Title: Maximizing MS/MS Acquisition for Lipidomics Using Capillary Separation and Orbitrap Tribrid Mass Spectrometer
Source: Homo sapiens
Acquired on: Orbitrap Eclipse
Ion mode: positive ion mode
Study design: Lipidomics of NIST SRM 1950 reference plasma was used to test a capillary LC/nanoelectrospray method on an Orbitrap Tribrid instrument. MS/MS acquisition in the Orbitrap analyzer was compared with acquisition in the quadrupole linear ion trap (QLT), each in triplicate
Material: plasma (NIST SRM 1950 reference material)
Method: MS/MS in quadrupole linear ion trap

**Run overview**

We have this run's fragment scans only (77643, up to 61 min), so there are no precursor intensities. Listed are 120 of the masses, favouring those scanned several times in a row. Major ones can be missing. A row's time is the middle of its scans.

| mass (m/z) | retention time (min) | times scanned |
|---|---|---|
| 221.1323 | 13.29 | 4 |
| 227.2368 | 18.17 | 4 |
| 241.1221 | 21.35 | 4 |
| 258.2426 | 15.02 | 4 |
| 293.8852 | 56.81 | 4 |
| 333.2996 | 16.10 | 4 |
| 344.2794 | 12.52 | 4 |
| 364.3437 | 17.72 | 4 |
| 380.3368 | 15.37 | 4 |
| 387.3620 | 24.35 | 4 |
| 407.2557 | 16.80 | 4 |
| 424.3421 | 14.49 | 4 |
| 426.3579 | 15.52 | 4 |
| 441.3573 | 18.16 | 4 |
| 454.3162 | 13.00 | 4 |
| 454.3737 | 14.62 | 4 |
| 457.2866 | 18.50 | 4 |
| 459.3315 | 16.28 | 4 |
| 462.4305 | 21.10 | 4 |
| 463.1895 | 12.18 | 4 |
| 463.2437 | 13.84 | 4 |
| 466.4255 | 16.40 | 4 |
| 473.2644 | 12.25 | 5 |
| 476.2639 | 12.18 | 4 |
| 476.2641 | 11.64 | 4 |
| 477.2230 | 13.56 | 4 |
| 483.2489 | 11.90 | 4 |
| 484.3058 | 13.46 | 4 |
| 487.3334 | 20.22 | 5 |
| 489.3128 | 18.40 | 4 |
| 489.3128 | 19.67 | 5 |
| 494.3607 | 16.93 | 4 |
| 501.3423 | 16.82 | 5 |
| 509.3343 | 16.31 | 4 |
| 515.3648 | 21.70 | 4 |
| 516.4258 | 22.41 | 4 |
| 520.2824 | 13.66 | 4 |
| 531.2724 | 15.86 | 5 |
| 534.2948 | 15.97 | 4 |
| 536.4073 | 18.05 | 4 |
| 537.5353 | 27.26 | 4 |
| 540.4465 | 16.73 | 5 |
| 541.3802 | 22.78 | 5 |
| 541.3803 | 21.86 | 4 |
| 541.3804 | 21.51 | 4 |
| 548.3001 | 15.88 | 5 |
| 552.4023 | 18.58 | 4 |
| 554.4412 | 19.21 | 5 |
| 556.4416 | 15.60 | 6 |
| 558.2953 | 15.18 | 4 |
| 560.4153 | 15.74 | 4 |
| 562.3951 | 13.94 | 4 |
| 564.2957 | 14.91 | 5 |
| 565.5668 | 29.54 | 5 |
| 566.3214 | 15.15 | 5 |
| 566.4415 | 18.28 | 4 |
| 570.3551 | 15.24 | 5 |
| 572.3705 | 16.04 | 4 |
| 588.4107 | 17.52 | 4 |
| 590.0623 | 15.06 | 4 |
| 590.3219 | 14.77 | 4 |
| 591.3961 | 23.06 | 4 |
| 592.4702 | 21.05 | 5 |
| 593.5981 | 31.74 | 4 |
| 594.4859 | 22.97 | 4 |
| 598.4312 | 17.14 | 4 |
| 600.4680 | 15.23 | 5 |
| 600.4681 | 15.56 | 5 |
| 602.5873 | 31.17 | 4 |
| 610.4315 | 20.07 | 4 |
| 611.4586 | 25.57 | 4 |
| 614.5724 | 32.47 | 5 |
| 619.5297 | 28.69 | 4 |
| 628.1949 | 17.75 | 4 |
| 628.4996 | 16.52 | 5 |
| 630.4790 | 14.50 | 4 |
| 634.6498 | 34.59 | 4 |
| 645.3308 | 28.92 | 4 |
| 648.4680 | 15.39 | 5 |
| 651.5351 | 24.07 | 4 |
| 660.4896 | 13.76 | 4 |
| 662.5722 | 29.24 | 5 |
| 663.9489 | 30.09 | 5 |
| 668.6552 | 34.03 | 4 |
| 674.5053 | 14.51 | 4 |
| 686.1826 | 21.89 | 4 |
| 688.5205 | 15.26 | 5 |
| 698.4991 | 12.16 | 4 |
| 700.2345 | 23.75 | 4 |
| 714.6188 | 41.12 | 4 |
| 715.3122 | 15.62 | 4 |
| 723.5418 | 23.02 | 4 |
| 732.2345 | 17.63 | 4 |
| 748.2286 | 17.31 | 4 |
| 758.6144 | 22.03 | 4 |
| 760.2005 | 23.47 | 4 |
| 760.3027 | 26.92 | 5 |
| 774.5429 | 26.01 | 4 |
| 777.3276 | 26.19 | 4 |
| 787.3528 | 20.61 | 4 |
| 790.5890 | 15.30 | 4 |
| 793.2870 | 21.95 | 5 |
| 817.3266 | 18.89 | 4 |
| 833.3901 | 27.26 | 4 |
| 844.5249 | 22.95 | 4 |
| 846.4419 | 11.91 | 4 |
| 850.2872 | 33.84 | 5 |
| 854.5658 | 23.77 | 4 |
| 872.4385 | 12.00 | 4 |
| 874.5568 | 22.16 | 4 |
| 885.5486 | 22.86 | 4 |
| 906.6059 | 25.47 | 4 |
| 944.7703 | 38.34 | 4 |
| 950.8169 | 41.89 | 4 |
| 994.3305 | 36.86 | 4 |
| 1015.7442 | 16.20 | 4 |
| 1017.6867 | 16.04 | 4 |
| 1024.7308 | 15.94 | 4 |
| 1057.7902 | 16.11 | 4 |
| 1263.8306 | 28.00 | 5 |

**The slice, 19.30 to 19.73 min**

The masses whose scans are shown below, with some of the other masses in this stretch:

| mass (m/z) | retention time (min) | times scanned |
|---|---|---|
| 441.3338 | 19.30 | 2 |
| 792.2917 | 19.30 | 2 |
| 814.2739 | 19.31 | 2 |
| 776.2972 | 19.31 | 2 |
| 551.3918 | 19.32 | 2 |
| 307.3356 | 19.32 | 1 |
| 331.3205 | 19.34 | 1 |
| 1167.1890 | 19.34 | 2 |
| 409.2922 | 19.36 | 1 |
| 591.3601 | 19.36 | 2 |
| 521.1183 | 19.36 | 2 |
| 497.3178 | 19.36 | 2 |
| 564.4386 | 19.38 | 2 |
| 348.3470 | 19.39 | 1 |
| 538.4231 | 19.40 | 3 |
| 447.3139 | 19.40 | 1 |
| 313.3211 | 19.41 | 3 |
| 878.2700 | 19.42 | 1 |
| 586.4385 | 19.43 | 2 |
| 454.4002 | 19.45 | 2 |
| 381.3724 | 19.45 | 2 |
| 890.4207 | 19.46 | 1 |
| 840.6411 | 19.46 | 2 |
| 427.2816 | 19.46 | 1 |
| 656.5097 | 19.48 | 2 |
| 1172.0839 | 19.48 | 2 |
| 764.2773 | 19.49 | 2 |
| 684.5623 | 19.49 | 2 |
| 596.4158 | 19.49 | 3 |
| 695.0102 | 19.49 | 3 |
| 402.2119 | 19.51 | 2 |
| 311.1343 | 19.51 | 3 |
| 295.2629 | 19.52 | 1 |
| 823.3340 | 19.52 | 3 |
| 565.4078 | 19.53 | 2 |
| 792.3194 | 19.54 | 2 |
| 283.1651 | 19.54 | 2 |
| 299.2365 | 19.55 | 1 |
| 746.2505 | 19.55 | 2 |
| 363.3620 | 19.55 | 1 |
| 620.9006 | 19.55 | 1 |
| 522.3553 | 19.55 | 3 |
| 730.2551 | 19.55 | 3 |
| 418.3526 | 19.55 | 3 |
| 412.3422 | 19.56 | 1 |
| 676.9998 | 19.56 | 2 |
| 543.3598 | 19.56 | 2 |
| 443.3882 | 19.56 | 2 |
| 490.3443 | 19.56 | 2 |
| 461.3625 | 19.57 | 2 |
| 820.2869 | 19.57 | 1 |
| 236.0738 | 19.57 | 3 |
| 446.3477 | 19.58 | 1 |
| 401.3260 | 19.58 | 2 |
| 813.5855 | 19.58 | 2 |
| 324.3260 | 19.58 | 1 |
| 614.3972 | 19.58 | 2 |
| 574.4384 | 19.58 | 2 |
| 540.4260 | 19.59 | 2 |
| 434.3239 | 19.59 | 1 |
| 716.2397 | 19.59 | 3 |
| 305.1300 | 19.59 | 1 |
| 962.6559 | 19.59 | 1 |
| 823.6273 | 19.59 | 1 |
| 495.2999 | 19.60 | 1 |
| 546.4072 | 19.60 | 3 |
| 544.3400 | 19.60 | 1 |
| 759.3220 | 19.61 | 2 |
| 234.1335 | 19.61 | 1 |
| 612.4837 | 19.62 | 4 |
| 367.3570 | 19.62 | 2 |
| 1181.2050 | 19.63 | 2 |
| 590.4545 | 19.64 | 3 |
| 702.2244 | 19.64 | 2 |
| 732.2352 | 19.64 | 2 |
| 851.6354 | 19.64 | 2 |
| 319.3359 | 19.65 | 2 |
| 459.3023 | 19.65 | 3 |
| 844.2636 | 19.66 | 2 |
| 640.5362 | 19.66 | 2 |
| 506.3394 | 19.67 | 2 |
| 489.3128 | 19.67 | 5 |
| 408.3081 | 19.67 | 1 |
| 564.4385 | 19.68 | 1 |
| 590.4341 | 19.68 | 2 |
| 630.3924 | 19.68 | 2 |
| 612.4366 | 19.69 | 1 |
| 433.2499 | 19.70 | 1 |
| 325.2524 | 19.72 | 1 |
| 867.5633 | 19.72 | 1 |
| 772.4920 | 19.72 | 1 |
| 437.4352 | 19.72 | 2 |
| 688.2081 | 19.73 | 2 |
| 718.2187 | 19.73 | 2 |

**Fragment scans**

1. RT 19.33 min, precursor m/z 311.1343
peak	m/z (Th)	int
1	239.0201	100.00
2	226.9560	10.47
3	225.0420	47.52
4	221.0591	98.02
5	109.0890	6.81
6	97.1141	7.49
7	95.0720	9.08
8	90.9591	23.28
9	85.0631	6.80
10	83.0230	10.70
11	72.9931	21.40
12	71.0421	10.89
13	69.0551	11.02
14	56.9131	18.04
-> Reads as siloxane background ion. A better scan would help confirm this. Estimated probability 0.93.

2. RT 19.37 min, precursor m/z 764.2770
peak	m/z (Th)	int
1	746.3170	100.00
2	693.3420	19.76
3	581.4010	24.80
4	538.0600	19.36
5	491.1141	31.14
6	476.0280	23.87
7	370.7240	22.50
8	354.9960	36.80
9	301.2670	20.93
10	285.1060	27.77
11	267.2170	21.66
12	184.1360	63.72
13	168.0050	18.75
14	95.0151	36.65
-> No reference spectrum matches. No formula scored well.

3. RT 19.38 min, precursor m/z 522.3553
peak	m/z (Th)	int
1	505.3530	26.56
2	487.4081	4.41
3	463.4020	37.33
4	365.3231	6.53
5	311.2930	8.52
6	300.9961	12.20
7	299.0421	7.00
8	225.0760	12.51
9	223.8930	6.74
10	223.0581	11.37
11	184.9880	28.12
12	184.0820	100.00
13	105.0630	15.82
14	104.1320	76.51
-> The ion is C26H53NO7P+. A better scan would help confirm this.

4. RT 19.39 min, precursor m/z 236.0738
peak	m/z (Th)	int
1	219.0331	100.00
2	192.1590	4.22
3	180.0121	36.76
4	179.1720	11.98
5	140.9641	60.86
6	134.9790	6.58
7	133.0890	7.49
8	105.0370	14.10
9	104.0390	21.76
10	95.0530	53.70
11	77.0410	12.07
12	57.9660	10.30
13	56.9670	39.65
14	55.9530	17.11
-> Best ion formula, uncertain: C12H14NO2S+.

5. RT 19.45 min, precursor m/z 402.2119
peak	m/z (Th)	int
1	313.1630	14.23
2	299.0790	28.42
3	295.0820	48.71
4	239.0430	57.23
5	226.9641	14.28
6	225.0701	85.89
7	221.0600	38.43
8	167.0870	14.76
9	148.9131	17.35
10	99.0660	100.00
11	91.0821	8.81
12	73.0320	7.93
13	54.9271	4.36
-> Reads as siloxane background ion. A better scan would help confirm this. Estimated probability 0.93.

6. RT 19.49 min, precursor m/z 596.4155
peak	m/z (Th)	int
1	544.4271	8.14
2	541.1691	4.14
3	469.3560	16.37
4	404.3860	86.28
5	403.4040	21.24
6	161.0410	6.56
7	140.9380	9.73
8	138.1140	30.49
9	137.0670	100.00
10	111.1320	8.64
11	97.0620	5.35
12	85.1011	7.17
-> The ion is C33H58NO8+. A better scan would help confirm this. Estimated probability 0.95.
Assigned peaks:
  404.3860 = C27H50NO+ (C6H8O7 lost)
  85.1011 = C6H13+

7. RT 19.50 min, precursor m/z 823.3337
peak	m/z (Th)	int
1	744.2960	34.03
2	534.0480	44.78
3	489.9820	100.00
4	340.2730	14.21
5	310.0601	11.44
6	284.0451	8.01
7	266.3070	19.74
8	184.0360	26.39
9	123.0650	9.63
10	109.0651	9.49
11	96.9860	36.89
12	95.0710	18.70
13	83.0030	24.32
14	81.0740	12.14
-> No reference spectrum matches. No formula scored well.

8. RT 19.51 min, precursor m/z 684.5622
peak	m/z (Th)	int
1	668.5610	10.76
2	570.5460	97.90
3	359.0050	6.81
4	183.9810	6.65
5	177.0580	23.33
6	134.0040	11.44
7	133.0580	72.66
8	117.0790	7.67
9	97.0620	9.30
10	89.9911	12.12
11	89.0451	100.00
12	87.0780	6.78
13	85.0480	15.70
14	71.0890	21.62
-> The ion is C36H78NO10+. A better scan would help confirm this.

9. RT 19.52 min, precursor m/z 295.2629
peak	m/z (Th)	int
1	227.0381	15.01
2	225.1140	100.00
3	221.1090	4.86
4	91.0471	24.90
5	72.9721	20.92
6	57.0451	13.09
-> Best ion formula, uncertain: C19H35O2+. This ion alone may not settle the call. Much of the strong signal is not assigned to this ion.

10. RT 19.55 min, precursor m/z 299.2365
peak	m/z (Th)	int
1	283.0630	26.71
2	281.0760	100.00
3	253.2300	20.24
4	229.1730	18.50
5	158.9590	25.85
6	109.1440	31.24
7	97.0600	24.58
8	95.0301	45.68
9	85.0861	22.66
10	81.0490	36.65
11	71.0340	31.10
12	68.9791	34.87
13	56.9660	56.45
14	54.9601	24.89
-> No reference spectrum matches. No formula scored well. Neutral losses: CH2O2 to 253.2300.

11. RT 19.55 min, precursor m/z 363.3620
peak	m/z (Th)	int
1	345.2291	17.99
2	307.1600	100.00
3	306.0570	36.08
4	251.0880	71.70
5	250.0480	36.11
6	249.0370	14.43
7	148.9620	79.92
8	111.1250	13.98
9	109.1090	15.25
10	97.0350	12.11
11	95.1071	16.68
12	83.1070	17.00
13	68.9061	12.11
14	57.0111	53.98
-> Best ion formula, uncertain: C25H47O+. This ion alone may not settle the call. Much of the strong signal is not assigned to this ion.

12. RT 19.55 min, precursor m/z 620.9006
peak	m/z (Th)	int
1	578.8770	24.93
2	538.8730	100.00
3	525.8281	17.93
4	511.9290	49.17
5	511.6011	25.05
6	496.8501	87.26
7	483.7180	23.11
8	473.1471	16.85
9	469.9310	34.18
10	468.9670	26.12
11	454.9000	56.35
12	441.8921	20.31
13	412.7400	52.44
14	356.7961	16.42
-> Reads as inorganic or metal-containing ion. Estimated probability 0.65.

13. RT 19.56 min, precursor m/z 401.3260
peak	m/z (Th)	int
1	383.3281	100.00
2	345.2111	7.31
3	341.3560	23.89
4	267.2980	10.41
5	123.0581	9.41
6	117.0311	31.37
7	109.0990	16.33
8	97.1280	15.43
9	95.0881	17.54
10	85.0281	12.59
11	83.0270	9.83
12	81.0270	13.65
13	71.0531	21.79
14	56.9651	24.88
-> The ion is C23H45O5+. A better scan would help confirm this. Much of the strong signal is not assigned to this ion.

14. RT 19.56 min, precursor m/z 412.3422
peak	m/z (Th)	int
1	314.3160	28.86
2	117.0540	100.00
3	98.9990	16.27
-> Best ion formula, uncertain: C24H46NO4+. Estimated probability 0.60.
Assigned peaks:
  117.0540 = C5H9O3+

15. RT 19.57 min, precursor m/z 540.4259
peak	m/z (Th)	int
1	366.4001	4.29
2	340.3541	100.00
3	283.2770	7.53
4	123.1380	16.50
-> The ion is C31H58NO6+. A better scan would help confirm this.

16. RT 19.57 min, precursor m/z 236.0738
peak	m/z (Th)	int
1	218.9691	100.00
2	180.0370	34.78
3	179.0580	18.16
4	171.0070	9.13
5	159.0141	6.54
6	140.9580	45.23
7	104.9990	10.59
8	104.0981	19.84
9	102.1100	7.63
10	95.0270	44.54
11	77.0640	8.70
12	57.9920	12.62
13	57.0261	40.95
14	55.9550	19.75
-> Best ion formula, uncertain: C12H14NO2S+. A better scan would help confirm this. Much of the strong signal is not assigned to this ion.

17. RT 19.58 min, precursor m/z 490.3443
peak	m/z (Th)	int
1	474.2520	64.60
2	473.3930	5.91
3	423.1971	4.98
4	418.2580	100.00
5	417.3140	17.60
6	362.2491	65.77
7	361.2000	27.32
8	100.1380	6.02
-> Best ion formula, uncertain: C29H49NO3P+. A better scan would help confirm this. Much of the strong signal is not assigned to this ion.

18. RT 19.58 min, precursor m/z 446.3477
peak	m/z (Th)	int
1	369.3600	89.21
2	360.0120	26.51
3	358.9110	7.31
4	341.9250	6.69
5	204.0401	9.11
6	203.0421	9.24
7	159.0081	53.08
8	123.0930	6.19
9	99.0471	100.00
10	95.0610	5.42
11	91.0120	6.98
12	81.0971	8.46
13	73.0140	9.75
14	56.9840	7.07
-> The ion is C24H48NO6+. A better scan would help confirm this.

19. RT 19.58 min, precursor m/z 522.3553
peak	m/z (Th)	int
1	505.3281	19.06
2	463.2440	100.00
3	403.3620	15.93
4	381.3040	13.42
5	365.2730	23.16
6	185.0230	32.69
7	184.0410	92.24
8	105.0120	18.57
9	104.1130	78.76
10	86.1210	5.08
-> Best ion formula, uncertain: C26H53NO7P+. A better scan would help confirm this. Much of the strong signal is not assigned to this ion.

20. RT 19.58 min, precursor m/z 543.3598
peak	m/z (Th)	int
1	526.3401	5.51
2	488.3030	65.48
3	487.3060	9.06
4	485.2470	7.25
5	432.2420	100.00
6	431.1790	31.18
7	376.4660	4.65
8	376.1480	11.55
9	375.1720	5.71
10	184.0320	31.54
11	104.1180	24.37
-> C33H52O4P+; most likely C33H51O4P as [M+H]+. No structure assigned. A better scan would help confirm this. Estimated probability 0.84.
Possible structures for C33H51O4P [M+H]+ (probability):
  CCC(C)OP1(=O)Oc2c(cc(C(C)(C)C)cc2C(C)(C)C)Cc2cc(C(C)(C)C)cc(C(C)(C)C)c2O1: 0.11
  something else: 0.89
Assigned peaks:
  488.3030 = C29H45O4P+•
  432.2420 = C25H37O4P+•
  375.1720 = C21H28O4P+ (C12H24 lost)

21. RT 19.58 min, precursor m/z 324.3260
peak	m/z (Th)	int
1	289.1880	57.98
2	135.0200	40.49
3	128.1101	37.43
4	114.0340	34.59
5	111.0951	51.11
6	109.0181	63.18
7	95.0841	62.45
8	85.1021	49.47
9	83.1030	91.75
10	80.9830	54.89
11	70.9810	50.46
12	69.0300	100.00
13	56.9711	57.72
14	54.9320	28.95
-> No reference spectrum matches. No formula scored well.

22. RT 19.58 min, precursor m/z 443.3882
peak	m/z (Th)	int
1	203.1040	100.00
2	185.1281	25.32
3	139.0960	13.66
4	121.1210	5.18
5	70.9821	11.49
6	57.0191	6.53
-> Best ion formula, uncertain: C30H51O2+. A better scan would help confirm this. Much of the strong signal is not assigned to this ion.

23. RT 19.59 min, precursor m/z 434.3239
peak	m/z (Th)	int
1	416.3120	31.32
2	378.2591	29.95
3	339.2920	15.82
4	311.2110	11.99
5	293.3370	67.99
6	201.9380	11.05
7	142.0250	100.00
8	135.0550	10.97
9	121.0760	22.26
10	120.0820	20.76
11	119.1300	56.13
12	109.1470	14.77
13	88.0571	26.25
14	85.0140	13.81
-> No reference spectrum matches. No formula scored well. Neutral losses: H2O to 416.3120, C4H8 to 378.2591.

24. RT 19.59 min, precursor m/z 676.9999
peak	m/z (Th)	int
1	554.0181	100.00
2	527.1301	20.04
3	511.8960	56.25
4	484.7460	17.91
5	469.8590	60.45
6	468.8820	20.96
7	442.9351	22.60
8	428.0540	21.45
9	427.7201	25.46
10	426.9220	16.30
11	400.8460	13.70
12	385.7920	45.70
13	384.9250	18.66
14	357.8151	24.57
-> Reads as inorganic or metal-containing ion. Estimated probability 0.65.

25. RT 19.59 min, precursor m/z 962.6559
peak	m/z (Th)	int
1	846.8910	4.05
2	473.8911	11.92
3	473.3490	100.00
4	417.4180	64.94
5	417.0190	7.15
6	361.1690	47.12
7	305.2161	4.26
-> Best ion formula, uncertain: C58H94NO6P2+. This ion alone may not settle the call.

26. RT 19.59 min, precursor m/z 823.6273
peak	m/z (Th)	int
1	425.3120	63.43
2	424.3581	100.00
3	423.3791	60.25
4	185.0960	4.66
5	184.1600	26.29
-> Best ion formula, uncertain: C46H88NaO10+. A better scan would help confirm this.

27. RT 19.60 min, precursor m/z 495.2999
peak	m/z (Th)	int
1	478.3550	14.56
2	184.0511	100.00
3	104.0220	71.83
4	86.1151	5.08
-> Best ion formula, uncertain: C29H45NaO3P+. This ion alone may not settle the call.

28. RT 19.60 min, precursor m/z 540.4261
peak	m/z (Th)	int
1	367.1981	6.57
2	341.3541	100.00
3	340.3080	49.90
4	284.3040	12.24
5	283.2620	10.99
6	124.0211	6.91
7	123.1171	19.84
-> Best ion formula, uncertain: C31H58NO6+. Much of the strong signal is not assigned to this ion.

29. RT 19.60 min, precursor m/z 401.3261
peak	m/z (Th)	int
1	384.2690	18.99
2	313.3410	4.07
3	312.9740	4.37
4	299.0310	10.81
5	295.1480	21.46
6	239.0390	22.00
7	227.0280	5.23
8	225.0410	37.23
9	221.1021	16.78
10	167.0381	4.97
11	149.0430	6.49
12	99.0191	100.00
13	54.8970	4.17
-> The ion is C23H45O5+. A better scan would help confirm this. Much of the strong signal is not assigned to this ion.

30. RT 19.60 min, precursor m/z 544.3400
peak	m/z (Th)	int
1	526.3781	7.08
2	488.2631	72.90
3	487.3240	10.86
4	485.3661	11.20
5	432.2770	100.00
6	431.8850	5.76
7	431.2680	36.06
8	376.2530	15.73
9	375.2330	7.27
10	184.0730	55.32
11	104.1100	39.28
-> C28H51NO7P+; most likely C28H50NO7P as [M+H]+. No structure assigned.

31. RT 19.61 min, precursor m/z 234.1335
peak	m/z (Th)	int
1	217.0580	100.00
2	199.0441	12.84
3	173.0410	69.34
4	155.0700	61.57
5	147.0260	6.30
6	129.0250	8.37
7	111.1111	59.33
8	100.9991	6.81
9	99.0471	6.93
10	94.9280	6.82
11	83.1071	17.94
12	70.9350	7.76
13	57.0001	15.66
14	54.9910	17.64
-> Best ion formula, uncertain: C10H20NO5+. Much of the strong signal is not assigned to this ion.

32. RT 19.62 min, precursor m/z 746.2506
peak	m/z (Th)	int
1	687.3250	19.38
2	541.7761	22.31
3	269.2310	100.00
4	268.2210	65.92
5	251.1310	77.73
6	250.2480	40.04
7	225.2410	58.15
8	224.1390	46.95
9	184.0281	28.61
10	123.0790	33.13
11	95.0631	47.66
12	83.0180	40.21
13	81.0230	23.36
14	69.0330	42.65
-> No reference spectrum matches. No formula scored well.

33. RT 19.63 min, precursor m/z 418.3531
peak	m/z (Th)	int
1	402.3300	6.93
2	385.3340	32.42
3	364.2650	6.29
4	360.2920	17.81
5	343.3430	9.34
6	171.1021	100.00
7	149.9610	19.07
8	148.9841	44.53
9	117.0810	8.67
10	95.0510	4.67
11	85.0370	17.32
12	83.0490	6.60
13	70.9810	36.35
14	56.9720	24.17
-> Best ion formula, uncertain: C23H48NO5+. A better scan would help confirm this.

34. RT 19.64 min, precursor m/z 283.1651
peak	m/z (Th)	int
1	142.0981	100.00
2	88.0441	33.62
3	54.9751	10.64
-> Best ion formula, uncertain: C14H23N2O4+. A better scan would help confirm this. Estimated probability 0.88.
Possible structures for C7H11NO2 [2M+H]+ (probability):
  Arecaidine, CN1CCC=C(C(=O)O)C1: 0.21
  6-methyl-2,3,4,5-tetrahydropyridine-2-carboxylic acid, CC1=NC(C(=O)O)CCC1: 0.10
  1,1-dimethyl-2,3-dihydropyrrol-1-ium-4-carboxylate, C[N+]1(C)C=C(C(=O)[O-])CC1: 0.05
  1-methyl-5-methylidenepyrrolidine-2-carboxylic acid, C=C1CCC(C(=O)O)N1C: 0.03
  something else: 0.61

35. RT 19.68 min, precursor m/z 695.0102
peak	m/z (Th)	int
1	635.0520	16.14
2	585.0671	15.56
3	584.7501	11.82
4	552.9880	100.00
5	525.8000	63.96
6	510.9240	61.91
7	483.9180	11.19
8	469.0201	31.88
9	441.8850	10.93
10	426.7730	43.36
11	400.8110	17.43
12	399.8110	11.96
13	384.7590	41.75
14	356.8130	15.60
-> Reads as inorganic or metal-containing ion. Estimated probability 0.65.

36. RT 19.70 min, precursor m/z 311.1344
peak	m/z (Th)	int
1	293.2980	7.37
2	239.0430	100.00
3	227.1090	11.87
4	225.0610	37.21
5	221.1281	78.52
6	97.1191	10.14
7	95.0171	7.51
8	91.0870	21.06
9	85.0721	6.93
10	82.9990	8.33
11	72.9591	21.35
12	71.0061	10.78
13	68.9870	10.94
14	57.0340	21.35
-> Reads as siloxane background ion. A better scan would help confirm this. Estimated probability 0.93.

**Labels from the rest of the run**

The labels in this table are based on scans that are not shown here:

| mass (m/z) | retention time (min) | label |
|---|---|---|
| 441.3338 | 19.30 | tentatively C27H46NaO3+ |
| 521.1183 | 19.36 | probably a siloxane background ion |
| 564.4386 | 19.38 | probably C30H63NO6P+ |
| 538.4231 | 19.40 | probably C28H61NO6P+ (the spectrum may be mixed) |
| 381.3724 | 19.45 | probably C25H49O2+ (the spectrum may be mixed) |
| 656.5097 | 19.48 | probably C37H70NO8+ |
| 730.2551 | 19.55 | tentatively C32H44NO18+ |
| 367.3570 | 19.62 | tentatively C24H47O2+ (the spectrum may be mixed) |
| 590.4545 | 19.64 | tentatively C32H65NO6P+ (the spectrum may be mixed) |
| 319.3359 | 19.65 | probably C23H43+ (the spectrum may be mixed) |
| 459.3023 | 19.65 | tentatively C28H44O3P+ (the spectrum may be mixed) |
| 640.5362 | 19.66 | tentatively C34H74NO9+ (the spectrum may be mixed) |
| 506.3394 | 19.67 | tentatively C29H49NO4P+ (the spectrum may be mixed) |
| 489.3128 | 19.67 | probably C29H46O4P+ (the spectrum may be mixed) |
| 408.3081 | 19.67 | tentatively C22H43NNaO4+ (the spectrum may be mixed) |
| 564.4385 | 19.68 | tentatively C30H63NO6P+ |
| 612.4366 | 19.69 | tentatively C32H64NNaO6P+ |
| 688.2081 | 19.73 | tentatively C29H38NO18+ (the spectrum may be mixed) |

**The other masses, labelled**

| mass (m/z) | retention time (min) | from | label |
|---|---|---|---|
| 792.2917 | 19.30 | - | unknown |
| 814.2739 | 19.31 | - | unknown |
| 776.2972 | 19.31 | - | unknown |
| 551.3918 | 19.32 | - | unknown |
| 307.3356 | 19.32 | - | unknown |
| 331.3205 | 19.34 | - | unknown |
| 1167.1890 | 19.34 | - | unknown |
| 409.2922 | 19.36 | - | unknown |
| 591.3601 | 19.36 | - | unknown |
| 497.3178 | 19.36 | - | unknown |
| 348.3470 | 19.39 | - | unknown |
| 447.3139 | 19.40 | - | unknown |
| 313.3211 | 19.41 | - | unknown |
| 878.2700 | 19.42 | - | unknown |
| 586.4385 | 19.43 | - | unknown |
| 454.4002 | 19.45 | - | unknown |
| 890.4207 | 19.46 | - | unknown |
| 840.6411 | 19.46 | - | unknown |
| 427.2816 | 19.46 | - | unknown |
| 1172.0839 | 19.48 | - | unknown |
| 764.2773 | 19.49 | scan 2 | unknown |
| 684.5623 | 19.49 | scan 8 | probably C36H78NO10+ |
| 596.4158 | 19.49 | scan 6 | probably C33H58NO8+ |
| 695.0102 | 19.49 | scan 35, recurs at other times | probably an inorganic or metal-containing ion (perhaps background, or a peak's tail) |
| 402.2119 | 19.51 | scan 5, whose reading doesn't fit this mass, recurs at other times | unknown (perhaps background, or a peak's tail) |
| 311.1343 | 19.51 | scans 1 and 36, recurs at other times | probably a siloxane background ion (perhaps background, or a peak's tail) |
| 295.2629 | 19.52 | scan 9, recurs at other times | tentatively C19H35O2+ (the spectrum may be mixed) (perhaps background, or a peak's tail) |
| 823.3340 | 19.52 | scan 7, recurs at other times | unknown (perhaps background, or a peak's tail) |
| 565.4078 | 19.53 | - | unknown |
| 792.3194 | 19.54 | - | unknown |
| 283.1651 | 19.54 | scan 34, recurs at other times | tentatively C14H23N2O4+ (perhaps background, or a peak's tail) |
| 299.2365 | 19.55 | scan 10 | unknown |
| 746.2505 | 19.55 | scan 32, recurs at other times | unknown (perhaps background, or a peak's tail) |
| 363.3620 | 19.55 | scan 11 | tentatively C25H47O+ (the spectrum may be mixed) |
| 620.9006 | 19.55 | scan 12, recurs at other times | probably an inorganic or metal-containing ion (perhaps background, or a peak's tail) |
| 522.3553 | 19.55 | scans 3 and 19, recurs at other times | probably C26H53NO7P+ (perhaps background, or a peak's tail) |
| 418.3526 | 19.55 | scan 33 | tentatively C23H48NO5+ |
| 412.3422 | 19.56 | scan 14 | tentatively C24H46NO4+ |
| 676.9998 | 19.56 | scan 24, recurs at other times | probably an inorganic or metal-containing ion (perhaps background, or a peak's tail) |
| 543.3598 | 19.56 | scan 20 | probably C33H51O4P [M+H]+ |
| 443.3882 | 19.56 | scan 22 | tentatively C30H51O2+ (the spectrum may be mixed) |
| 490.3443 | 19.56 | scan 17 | tentatively C29H49NO3P+ (the spectrum may be mixed) |
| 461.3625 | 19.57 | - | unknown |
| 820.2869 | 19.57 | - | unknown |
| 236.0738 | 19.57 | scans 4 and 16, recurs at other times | tentatively C12H14NO2S+ (perhaps background, or a peak's tail) |
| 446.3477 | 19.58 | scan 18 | probably C24H48NO6+ |
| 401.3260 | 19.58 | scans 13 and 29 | probably C23H45O5+ (the spectrum may be mixed) |
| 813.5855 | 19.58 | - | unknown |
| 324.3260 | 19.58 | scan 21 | unknown |
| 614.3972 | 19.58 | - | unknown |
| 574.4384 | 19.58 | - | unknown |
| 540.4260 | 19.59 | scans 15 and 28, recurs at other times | probably C31H58NO6+ (perhaps background, or a peak's tail) |
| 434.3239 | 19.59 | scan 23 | unknown |
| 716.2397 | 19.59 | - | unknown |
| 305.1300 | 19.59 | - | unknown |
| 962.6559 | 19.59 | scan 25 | tentatively C58H94NO6P2+ |
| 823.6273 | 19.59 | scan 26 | tentatively C46H88NaO10+ |
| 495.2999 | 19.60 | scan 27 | tentatively C29H45NaO3P+ |
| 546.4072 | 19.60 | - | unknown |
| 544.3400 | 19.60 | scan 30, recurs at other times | probably C28H50NO7P [M+H]+ (perhaps background, or a peak's tail) |
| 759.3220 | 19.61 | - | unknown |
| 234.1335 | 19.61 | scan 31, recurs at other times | tentatively C10H20NO5+ (the spectrum may be mixed) (perhaps background, or a peak's tail) |
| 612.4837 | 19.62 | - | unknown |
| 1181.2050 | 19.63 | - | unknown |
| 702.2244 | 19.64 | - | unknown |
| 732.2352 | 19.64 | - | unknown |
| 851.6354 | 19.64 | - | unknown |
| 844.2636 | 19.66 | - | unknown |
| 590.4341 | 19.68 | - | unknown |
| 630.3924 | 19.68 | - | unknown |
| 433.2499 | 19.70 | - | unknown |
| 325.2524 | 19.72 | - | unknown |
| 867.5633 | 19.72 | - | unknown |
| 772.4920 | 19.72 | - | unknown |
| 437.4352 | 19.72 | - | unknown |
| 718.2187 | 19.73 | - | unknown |